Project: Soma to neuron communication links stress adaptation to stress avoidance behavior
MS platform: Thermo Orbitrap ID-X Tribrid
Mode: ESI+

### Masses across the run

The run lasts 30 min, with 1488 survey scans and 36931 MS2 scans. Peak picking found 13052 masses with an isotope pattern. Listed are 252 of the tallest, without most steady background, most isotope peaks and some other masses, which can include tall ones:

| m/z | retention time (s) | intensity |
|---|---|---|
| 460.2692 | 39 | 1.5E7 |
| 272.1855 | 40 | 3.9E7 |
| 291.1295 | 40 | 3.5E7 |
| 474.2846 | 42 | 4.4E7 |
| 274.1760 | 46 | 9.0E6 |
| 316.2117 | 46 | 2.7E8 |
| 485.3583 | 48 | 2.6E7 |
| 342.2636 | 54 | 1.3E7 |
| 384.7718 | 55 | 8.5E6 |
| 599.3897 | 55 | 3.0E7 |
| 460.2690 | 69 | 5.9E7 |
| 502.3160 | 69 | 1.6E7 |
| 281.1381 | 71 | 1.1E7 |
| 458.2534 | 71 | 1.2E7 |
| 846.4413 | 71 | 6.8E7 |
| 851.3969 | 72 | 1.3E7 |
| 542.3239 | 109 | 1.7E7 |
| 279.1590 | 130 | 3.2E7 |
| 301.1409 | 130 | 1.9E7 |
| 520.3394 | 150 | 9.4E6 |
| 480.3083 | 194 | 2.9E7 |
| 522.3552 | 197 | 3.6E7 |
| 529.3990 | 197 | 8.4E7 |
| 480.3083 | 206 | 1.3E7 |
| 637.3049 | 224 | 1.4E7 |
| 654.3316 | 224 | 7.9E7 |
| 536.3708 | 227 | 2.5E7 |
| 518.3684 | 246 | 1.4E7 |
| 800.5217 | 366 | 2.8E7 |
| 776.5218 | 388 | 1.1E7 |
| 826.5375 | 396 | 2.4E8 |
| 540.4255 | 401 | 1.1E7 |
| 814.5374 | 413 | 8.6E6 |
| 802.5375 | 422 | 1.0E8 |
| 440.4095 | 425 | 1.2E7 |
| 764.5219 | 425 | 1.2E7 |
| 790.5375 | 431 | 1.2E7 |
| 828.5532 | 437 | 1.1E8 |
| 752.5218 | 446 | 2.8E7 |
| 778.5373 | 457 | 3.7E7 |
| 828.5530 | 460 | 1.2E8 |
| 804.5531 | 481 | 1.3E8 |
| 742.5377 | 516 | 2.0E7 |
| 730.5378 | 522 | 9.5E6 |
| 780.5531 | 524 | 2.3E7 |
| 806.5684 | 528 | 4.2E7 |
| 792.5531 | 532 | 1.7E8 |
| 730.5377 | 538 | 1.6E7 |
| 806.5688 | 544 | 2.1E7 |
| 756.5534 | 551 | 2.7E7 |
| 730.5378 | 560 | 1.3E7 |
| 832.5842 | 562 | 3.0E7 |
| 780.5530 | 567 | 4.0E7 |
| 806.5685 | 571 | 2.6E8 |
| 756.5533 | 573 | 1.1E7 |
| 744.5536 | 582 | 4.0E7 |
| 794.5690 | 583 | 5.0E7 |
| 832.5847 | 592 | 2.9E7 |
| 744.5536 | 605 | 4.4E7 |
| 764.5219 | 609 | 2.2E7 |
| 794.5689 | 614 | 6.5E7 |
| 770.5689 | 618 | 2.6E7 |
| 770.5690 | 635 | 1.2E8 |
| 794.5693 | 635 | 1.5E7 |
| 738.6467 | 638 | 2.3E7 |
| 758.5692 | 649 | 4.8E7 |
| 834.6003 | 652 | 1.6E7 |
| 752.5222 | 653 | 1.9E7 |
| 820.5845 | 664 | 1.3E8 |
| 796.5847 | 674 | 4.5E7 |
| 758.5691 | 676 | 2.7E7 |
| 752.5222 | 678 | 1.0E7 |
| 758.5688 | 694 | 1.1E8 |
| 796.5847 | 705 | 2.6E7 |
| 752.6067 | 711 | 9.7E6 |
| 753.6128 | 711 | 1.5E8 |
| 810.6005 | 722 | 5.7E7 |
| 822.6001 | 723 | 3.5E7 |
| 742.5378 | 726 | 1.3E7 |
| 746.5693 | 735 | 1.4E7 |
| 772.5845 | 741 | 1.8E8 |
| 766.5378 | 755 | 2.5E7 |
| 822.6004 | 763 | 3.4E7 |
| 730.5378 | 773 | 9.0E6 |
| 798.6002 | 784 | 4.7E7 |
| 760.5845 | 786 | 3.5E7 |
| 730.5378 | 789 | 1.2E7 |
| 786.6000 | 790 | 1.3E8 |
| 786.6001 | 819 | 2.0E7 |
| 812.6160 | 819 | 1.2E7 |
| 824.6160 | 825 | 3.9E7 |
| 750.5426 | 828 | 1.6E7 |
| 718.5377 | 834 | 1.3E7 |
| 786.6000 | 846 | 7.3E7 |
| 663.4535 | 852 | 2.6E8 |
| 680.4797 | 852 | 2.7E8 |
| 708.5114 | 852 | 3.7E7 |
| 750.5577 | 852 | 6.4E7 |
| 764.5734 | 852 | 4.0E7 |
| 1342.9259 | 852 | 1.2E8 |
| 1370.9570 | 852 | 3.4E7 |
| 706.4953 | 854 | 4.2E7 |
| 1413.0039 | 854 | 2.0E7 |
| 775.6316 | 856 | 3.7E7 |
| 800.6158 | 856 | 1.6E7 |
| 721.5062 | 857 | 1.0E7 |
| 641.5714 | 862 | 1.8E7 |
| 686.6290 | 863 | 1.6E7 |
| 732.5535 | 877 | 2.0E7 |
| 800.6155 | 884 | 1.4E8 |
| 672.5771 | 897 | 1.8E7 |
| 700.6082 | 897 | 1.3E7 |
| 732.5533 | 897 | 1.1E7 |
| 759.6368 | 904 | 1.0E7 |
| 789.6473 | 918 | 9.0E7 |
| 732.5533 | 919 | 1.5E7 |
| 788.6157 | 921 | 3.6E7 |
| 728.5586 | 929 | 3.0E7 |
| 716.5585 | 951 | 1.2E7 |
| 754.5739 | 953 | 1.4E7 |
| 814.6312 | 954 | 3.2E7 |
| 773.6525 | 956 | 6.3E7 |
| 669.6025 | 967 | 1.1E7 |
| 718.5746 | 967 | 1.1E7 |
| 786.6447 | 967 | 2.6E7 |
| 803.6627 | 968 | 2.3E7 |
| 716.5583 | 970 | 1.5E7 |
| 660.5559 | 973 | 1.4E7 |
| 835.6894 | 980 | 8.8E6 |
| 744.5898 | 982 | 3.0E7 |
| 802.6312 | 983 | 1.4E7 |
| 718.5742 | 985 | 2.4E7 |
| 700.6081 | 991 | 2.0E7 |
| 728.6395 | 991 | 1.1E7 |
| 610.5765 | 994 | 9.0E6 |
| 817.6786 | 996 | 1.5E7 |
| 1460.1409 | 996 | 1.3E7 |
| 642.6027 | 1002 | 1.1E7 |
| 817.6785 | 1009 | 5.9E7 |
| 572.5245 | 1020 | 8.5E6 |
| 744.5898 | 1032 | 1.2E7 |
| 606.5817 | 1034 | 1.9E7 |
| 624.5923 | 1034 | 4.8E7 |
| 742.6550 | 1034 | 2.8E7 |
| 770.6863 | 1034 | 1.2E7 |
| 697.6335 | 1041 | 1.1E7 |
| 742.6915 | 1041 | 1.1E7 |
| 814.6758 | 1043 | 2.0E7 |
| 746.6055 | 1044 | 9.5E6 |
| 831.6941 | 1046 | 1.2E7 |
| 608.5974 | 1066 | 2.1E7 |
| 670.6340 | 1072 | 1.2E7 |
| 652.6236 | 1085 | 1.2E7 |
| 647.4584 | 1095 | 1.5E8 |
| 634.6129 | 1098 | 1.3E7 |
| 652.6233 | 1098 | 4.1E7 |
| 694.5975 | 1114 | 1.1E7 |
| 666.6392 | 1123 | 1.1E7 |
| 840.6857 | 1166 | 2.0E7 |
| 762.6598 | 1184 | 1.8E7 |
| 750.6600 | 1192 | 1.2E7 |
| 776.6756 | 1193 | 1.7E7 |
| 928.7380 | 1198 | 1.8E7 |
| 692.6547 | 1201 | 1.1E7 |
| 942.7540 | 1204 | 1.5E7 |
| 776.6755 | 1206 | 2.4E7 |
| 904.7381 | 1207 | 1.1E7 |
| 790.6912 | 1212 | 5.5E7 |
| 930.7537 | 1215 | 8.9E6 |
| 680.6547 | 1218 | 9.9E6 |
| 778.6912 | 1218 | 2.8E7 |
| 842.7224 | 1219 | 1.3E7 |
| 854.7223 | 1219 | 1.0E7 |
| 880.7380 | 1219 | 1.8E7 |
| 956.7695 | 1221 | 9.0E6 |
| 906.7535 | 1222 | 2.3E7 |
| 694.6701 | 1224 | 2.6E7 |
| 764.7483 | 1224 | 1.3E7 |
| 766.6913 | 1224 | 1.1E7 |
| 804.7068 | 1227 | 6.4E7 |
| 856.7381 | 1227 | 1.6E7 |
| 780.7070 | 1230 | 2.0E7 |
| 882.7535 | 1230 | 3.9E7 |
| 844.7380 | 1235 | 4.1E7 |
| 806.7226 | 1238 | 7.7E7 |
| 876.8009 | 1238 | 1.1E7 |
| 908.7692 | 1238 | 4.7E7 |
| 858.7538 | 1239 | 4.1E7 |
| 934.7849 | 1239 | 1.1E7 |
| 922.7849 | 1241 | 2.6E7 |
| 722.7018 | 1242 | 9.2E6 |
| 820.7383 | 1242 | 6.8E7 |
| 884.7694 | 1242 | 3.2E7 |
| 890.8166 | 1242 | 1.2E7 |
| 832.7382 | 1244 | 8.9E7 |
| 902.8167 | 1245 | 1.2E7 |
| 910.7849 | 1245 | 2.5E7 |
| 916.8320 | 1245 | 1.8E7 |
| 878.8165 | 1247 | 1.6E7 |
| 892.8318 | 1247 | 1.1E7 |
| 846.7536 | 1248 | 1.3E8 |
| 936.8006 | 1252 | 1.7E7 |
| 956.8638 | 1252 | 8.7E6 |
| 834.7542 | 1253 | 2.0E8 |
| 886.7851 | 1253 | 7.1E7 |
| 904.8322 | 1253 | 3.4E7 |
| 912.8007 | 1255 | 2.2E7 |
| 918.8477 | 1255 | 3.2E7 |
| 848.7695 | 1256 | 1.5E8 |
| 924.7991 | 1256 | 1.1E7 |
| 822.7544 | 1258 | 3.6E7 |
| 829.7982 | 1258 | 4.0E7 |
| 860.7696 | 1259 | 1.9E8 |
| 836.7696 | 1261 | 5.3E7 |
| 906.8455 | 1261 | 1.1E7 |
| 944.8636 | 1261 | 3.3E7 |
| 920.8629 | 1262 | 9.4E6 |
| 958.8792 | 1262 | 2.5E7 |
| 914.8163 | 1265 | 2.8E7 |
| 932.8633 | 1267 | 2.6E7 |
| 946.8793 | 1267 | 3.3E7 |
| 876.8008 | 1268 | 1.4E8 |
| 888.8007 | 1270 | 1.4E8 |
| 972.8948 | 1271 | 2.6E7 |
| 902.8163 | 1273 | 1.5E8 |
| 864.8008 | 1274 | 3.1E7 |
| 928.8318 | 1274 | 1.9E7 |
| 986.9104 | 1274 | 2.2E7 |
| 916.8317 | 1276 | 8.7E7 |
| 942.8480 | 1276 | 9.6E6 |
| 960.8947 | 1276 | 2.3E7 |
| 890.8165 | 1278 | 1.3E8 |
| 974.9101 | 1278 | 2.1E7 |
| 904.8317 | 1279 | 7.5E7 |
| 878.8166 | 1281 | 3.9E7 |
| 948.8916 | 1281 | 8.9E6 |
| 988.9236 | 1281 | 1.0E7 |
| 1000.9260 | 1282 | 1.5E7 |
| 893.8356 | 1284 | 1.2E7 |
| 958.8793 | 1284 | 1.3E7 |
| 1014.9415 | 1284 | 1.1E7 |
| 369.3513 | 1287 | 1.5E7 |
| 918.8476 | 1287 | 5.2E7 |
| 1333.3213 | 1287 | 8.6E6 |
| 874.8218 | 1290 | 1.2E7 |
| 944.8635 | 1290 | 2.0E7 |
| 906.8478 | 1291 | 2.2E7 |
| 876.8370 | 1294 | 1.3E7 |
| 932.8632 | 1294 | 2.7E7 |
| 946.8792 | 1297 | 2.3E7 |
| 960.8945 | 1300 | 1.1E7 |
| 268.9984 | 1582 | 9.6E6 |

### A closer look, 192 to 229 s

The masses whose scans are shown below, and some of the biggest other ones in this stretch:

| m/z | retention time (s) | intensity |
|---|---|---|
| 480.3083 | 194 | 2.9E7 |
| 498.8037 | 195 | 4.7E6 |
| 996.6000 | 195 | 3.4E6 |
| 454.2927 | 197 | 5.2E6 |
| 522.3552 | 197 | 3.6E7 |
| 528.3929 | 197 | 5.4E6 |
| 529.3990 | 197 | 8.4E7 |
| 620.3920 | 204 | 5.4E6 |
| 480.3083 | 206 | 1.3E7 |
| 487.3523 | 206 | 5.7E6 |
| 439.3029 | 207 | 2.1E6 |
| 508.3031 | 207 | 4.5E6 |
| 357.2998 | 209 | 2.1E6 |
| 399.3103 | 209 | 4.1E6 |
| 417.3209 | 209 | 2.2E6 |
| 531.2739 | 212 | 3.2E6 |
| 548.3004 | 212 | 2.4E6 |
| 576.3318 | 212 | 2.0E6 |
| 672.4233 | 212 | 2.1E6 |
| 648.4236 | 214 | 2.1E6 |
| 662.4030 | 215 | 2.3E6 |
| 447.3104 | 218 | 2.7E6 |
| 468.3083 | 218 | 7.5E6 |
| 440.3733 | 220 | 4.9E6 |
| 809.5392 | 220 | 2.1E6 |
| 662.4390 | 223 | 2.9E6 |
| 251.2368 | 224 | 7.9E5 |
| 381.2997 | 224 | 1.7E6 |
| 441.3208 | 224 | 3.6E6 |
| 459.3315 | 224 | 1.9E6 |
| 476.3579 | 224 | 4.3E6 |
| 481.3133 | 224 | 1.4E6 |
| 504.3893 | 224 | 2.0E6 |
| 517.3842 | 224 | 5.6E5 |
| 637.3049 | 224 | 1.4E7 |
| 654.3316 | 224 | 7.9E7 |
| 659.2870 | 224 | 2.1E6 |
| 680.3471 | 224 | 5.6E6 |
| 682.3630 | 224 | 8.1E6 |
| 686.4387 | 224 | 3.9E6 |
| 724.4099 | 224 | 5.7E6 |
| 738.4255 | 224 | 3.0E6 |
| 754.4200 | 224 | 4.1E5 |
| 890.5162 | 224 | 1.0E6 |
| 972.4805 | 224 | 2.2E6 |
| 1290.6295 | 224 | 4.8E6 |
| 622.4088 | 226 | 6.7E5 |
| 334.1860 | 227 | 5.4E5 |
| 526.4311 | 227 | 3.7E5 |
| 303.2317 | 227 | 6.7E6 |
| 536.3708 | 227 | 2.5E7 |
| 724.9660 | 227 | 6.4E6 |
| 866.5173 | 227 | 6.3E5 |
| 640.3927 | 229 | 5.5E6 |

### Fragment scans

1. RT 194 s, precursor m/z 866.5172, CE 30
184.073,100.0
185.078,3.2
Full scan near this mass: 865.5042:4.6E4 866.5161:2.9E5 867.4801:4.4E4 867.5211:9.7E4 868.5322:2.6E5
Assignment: Ion formula probably C46H77NO12P+. (p = 0.62).
Possible structures for C46H76NO12P [M+H]+ (probability):
- CCC=CCC(O)C=CC=CC=CC=CC(O)C(O)CCCC(=O)OCC(COP(=O)([O-])OCC[N+](C)(C)C)OC(=O)CCCCCCCCc1oc(CCC)c(C)c1C 0.22
- CCC=CCC(O)C=CC=CC=CC=CC(O)C(O)CCCC(=O)OC(COC(=O)CCCCCCCCc1oc(CCC)c(C)c1C)COP(=O)([O-])OCC[N+](C)(C)C 0.20
- something else 0.58
Peak assignments:
- m/z 184.073 C5H15NO4P+

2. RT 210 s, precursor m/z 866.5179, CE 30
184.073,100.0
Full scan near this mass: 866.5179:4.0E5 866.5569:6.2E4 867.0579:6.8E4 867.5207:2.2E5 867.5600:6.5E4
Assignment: Ion formula probably C46H77NO12P+. (p = 0.62).
Possible structures for C46H76NO12P [M+H]+ (probability):
- CCC=CCC(O)C=CC=CC=CC=CC(O)C(O)CCCC(=O)OCC(COP(=O)([O-])OCC[N+](C)(C)C)OC(=O)CCCCCCCCc1oc(CCC)c(C)c1C 0.22
- CCC=CCC(O)C=CC=CC=CC=CC(O)C(O)CCCC(=O)OC(COC(=O)CCCCCCCCc1oc(CCC)c(C)c1C)COP(=O)([O-])OCC[N+](C)(C)C 0.20
- something else 0.58
Peak assignments:
- m/z 184.073 C5H15NO4P+

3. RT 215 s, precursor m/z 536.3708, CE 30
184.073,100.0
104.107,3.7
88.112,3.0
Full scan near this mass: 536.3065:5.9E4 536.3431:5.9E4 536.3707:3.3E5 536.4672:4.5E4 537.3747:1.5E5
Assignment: lysophosphatidylcholine; LPC 19:1; C27H54NO7P; [M+H]+.
Peak assignments:
- m/z 184.073 C5H15NO4P+

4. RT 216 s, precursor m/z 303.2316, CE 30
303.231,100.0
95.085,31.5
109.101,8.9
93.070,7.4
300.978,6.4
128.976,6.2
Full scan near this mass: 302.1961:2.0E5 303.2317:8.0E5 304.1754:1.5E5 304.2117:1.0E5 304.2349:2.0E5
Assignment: Ion formula C20H31O2+; adduct and structure open. (p = 0.99). Class: Prenol lipids.
Peak assignments:
- m/z 93.070 C7H9+
- m/z 95.085 C7H11+
- m/z 109.101 C8H13+
- m/z 303.231 precursor

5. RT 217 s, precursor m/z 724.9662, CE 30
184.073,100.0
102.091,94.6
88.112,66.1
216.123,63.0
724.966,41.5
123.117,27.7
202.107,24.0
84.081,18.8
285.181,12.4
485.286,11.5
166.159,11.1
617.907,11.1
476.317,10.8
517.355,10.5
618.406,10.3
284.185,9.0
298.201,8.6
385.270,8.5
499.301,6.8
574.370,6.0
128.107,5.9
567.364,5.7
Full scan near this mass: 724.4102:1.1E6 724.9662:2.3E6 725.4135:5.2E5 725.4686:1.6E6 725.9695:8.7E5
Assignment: Likely multiply charged ion. This ion alone may not settle the call. (p = 0.90) The spectrum may be mixed.

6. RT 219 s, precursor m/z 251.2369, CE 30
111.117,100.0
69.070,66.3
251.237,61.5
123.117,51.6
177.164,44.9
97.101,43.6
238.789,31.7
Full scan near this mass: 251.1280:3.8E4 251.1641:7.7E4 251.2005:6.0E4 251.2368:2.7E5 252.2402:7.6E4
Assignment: Ion formula probably C17H31O+. (p = 0.84).
Peak assignments:
- m/z 69.070 C5H9+
- m/z 97.101 C7H13+
- m/z 111.117 C8H15+
- m/z 123.117 C9H15+
- m/z 177.164 C13H21+ (loss of C4H10O)
- m/z 251.237 precursor

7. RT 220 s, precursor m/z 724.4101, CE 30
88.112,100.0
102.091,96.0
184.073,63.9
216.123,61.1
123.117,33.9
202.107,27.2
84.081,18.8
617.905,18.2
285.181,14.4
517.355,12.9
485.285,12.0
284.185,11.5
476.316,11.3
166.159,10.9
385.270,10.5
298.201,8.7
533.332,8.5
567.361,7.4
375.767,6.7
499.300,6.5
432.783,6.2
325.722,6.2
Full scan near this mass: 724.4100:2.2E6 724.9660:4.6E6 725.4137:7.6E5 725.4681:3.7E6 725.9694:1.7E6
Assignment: By mass alone: 166.159 C11H20N+, 123.117 C9H15+, 102.091 C5H12NO+, 88.112 C5H14N+, 84.081 C5H10N+. Possible markers: 84.081 (lysine or pipecolate immonium). Formula: undetermined. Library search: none. The spectrum may be mixed.

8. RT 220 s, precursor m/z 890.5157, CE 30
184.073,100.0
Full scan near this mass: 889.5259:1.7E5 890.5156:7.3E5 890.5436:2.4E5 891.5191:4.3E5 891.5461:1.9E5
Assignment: Ion formula probably C46H78NNaO12P+. This ion alone may not settle the call. (p = 0.60)

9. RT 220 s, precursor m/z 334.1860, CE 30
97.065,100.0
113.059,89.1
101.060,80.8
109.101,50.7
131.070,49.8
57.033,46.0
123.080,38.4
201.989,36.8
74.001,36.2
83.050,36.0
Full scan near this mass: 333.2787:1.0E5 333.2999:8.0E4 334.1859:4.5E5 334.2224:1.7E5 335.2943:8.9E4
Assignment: Ion formula probably C15H28NO7+. (p = 0.65).
Peak assignments:
- m/z 57.033 C3H5O+
- m/z 97.065 C6H9O+
- m/z 101.060 C5H9O2+
- m/z 109.101 C8H13+
- m/z 113.059 C6H9O2+
- m/z 123.080 C8H11O+
- m/z 131.070 C6H11O3+

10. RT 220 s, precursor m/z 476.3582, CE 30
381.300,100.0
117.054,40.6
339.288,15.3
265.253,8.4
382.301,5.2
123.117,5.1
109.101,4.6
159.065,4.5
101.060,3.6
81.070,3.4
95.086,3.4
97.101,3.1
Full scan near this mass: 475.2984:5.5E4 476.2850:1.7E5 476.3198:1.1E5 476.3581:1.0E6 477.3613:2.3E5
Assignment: Ion formula C25H50NO7+; adduct and structure open. (p = 1.00).
Peak assignments:
- m/z 109.101 C8H13+
- m/z 117.054 C5H9O3+
- m/z 123.117 C9H15+
- m/z 159.065 C7H11O4+
- m/z 265.253 C18H33O+
- m/z 339.288 C21H39O3+
- m/z 381.300 C23H41O4+

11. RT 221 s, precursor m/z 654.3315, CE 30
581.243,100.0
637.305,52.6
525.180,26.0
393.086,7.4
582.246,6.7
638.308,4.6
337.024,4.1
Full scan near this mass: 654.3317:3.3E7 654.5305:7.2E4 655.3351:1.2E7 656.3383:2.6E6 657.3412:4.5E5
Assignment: Tentatively CC(C)(C)c1ccc(OP2(=O)OCC3(CO2)COP(=O)(Oc2ccc(C(C)(C)C)cc2C(C)(C)C)OC3)c(C(C)(C)C)c1 or a related isomer (C33H50O8P2, [M+NH4]+). A better scan would help confirm this. (p = 0.51).
Possible structures for C33H50O8P2 [M+NH4]+ (probability):
- CC(C)(C)c1ccc(OP2(=O)OCC3(CO2)COP(=O)(Oc2ccc(C(C)(C)C)cc2C(C)(C)C)OC3)c(C(C)(C)C)c1 0.36
- CC(C)(C)c1cccc(C(C)(C)C)c1OP1(=O)OCC2(CO1)COP(=O)(Oc1c(C(C)(C)C)cccc1C(C)(C)C)OC2 (in silico) 0.05
- something else 0.59
Peak assignments:
- m/z 337.024 C11H15O8P2+
- m/z 393.086 C15H23O8P2+
- m/z 525.180 C25H35O8P2+
- m/z 581.243 C29H43O8P2+ (loss of C4H11N)
- m/z 637.305 C33H51O8P2+ (loss of NH3)

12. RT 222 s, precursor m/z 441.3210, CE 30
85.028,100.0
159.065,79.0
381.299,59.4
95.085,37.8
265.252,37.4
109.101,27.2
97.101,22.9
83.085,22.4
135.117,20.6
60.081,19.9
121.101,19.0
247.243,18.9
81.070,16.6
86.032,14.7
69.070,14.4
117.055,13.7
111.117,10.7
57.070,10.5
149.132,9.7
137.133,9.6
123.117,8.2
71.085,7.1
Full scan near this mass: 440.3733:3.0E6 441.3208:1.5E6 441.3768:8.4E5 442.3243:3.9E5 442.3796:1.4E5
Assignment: Ion C25H45O6+, likely [M+H]+ of C25H44O6; structure open. (p = 0.93). Class: Glycerolipids.
Peak assignments:
- m/z 57.070 C4H9+
- m/z 69.070 C5H9+
- m/z 71.085 C5H11+
- m/z 81.070 C6H9+
- m/z 83.085 C6H11+
- m/z 85.028 C4H5O2+
- m/z 95.085 C7H11+
- m/z 97.101 C7H13+
- m/z 109.101 C8H13+
- m/z 111.117 C8H15+
- m/z 117.055 C5H9O3+
- m/z 121.101 C9H13+
- m/z 123.117 C9H15+
- m/z 135.117 C10H15+
- m/z 137.133 C10H17+
- m/z 149.132 C11H17+
- m/z 159.065 C7H11O4+
- m/z 265.252 C18H33O+
- m/z 381.299 C23H41O4+ (loss of C2H4O2)

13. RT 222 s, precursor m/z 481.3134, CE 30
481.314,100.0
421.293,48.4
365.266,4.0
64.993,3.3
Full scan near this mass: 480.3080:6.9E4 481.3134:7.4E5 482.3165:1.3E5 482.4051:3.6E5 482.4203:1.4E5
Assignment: Elutes with scan 10, and the two masses fit one molecule, C25H46O7, as [M+NH4]+ there and [M+Na]+ here. That would make the ion C25H46NaO7+.
Peak assignments:
- m/z 365.266 C20H38NaO4+
- m/z 421.293 C23H42NaO5+ (loss of C2H4O2)
- m/z 481.314 precursor

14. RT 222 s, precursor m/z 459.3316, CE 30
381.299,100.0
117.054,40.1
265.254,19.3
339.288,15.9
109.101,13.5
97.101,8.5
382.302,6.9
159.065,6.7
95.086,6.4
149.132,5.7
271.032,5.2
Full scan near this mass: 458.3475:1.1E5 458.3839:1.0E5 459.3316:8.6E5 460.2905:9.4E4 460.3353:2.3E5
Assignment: Elutes with scan 13, and together they fit one molecule, C25H46O7, as [M+Na]+ there and [M+H]+ here. The ion is then C25H47O7+.
Possible structures for C25H46O7 [M+H]+ (probability):
- CCCCCCCCCCCCCCCC(CC(=O)OC(CO)COC(C)=O)OC(C)=O 0.09
- something else 0.91
Peak assignments:
- m/z 95.086 C7H11+
- m/z 97.101 C7H13+
- m/z 109.101 C8H13+
- m/z 117.054 C5H9O3+
- m/z 149.132 C11H17+
- m/z 159.065 C7H11O4+
- m/z 381.299 C23H41O4+ (loss of C2H6O3)

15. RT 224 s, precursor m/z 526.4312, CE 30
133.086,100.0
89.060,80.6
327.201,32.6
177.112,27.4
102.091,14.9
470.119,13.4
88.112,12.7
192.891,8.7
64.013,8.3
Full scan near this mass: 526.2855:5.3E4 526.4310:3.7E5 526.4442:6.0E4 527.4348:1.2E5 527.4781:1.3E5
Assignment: Ion C27H60NO8+, likely [M+NH4]+ of C27H56O8; structure open. (p = 0.96). Class: Organooxygen compounds.
Possible structures for C27H56O8 [M+NH4]+ (probability):
- CCCCCCCCCCCCCOCCOCCOCCOCCOCCOCCOCCO 0.19
- CCCCCCCCCCCC(C)OCCOCCOCCOCCOCCOCCOCCO (in silico) 0.10
- something else 0.71
Peak assignments:
- m/z 327.201 C14H31O8+

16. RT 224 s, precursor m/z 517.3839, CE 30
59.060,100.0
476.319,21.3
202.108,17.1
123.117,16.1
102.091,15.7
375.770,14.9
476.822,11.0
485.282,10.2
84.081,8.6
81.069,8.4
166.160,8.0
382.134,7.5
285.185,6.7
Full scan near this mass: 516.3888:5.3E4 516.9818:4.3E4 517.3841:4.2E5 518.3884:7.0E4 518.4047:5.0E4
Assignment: Ion formula C27H53N2O7+; adduct and structure open. This ion alone may not settle the call. (p = 0.95).
Peak assignments:
- m/z 59.060 C2H7N2+
- m/z 81.069 C6H9+
- m/z 84.081 C5H10N+
- m/z 102.091 C5H12NO+
- m/z 123.117 C9H15+
- m/z 202.108 C9H16NO4+

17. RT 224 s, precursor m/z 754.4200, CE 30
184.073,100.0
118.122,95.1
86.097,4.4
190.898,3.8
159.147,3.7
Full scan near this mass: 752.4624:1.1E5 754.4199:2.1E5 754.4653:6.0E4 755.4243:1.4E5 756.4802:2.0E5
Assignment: By mass alone: 118.122 C6H16NO+. Formula: undetermined. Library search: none.

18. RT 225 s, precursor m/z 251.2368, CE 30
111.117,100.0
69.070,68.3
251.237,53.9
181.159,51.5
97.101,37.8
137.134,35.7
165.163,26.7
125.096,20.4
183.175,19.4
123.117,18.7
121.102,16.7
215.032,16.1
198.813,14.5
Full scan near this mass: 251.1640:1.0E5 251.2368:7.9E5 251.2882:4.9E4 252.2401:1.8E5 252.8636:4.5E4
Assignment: Ion formula C17H31O+; adduct and structure open. (p = 0.96).
Peak assignments:
- m/z 69.070 C5H9+
- m/z 97.101 C7H13+
- m/z 111.117 C8H15+
- m/z 121.102 C9H13+
- m/z 123.117 C9H15+
- m/z 125.096 C8H13O+
- m/z 165.163 C12H21+ (loss of C5H10O)
- m/z 181.159 C12H21O+ (loss of C5H10)
- m/z 251.237 precursor

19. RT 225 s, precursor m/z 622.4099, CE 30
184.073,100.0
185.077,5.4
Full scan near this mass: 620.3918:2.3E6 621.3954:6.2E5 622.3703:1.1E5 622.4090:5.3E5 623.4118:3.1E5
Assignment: Ion C31H61NO9P+, likely [M]+ of C31H61NO9P; structure open. (p = 0.92). Class: Glycerophospholipids.
Peak assignments:
- m/z 184.073 C5H15NO4P+

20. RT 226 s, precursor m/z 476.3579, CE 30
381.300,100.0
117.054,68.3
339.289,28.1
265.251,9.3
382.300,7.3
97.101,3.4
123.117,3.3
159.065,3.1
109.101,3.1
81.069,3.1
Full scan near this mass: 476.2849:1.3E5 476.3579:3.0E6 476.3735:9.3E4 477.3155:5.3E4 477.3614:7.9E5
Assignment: Appears at about the same time as scan 13, and together they fit one molecule, C25H46O7, as [M+Na]+ there and [M+NH4]+ here. The ion is then C25H50NO7+.
Possible structures for C25H46O7 [M+NH4]+ (probability):
- CCCCCCCCCCCCCCCC(CC(=O)OC(CO)COC(C)=O)OC(C)=O 0.09
- something else 0.91
Peak assignments:
- m/z 117.054 C5H9O3+
- m/z 339.289 C21H39O3+
- m/z 381.300 C23H41O4+

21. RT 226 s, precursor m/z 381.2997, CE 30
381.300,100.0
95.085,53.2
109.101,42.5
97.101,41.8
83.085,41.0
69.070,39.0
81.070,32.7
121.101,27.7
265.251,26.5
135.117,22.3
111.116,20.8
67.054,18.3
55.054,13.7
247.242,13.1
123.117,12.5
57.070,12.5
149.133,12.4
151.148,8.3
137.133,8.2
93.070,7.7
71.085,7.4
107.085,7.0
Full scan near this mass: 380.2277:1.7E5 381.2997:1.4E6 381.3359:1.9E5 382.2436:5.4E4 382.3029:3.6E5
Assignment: Appears at about the same time as scan 10, whose fragments include this mass, so it may be a piece formed before the scan. Going by this scan only: Ion formula C23H41O4+; adduct and structure open. (p = 1.00). Class: Glycerolipids.
Peak assignments:
- m/z 55.054 C4H7+
- m/z 57.070 C4H9+
- m/z 67.054 C5H7+
- m/z 69.070 C5H9+
- m/z 71.085 C5H11+
- m/z 81.070 C6H9+
- m/z 83.085 C6H11+
- m/z 93.070 C7H9+
- m/z 95.085 C7H11+
- m/z 97.101 C7H13+
- m/z 107.085 C8H11+
- m/z 109.101 C8H13+
- m/z 111.116 C8H15+
- m/z 121.101 C9H13+
- m/z 123.117 C9H15+
- m/z 135.117 C10H15+
- m/z 137.133 C10H17+
- m/z 149.133 C11H17+
- m/z 151.148 C11H19+
- m/z 247.242 C18H31+
- m/z 265.251 C18H33O+
- m/z 381.300 precursor

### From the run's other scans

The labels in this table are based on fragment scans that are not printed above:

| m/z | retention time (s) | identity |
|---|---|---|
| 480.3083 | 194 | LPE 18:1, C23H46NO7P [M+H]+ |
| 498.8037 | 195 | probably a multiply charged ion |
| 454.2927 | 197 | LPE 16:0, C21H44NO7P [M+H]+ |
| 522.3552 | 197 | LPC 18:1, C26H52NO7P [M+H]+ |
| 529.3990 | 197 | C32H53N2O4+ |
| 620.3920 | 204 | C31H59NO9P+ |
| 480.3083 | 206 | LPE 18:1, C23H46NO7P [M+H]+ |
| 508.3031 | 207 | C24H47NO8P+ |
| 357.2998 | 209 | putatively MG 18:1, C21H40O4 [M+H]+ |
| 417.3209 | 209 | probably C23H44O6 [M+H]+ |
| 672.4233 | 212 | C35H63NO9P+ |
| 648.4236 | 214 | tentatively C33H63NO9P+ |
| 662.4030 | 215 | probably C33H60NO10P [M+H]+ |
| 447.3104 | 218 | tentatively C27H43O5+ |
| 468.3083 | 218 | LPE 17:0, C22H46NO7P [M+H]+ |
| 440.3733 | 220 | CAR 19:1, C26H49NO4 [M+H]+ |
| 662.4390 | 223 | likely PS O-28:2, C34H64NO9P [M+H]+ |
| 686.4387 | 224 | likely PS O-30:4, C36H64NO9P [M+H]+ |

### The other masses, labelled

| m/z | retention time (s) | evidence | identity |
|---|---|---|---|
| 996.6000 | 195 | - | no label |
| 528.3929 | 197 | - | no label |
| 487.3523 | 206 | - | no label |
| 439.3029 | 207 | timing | probably [M+Na]+ of the molecule that gives 417.3209 (C23H44O6) |
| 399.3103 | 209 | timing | probably [M+H-H2O]+ of the molecule that gives 417.3209 (C23H44O6) |
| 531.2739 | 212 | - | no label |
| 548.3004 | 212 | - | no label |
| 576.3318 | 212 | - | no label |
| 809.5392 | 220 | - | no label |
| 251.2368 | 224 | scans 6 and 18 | tentatively C17H31O+ |
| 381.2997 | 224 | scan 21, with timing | C23H41O4+, probably an in-source fragment of the molecule that gives 476.3579 (C25H46O7) |
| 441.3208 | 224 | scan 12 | probably C25H44O6 [M+H]+ |
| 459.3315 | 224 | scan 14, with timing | probably [M+H]+ of the molecule that gives 476.3579 (C25H46O7) |
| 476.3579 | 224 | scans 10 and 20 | probably C25H46O7 [M+NH4]+ |
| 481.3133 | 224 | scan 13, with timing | probably [M+Na]+ of the molecule that gives 476.3579 (C25H46O7) |
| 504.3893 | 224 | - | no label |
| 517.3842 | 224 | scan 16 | probably C27H53N2O7+ |
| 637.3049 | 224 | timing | probably [M+H]+ of the molecule that gives 654.3316 (C33H50O8P2), usually a lab contaminant |
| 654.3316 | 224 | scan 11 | tentatively CC(C)(C)c1ccc(OP2(=O)OCC3(CO2)COP(=O)(Oc2ccc(C(C)(C)C)cc2C(C)(C)C)OC3)c(C(C)(C)C)c1 or an isomer, C33H50O8P2 [M+NH4]+, usually a lab contaminant |
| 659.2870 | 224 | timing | probably [M+Na]+ of the molecule that gives 654.3316 (C33H50O8P2), usually a lab contaminant |
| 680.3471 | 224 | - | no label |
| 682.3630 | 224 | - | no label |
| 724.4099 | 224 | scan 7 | no label |
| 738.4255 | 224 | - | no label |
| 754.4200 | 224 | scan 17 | no label |
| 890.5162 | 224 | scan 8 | tentatively C46H78NNaO12P+ |
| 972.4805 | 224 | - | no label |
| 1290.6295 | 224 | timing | probably [2M+NH4]+ of the molecule that gives 654.3316 (C33H50O8P2), usually a lab contaminant |
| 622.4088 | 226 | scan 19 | probably C31H61NO9P [M]+ |
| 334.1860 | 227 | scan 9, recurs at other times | tentatively C15H28NO7+ (perhaps background, or a peak's tail) |
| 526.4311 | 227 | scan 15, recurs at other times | probably C27H56O8 [M+NH4]+ (perhaps background, or a peak's tail) |
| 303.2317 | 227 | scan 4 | C20H31O2+ |
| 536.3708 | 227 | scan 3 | LPC 19:1, C27H54NO7P [M+H]+ |
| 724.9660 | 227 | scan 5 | probably a multiply charged ion |
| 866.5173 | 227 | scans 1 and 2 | tentatively C46H77NO12P+ |
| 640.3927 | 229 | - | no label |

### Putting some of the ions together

- At 209 s, 3 masses probably come from one molecule, C23H44O6: 417.3209 [M+H]+, 439.3029 [M+Na]+ and 399.3103 [M+H-H2O]+.
- At 224 s, 4 masses probably come from one molecule, tentatively CC(C)(C)c1ccc(OP2(=O)OCC3(CO2)COP(=O)(Oc2ccc(C(C)(C)C)cc2C(C)(C)C)OC3)c(C(C)(C)C)c1 or an isomer (C33H50O8P2), usually a lab contaminant: 654.3316 [M+NH4]+, 637.3049 [M+H]+, 659.2870 [M+Na]+ and 1290.6295 [2M+NH4]+.
- At 224 s, 4 masses probably come from one molecule, C25H46O7: 476.3579 [M+NH4]+, 459.3315 [M+H]+, 481.3133 [M+Na]+ and 381.2997 fragment.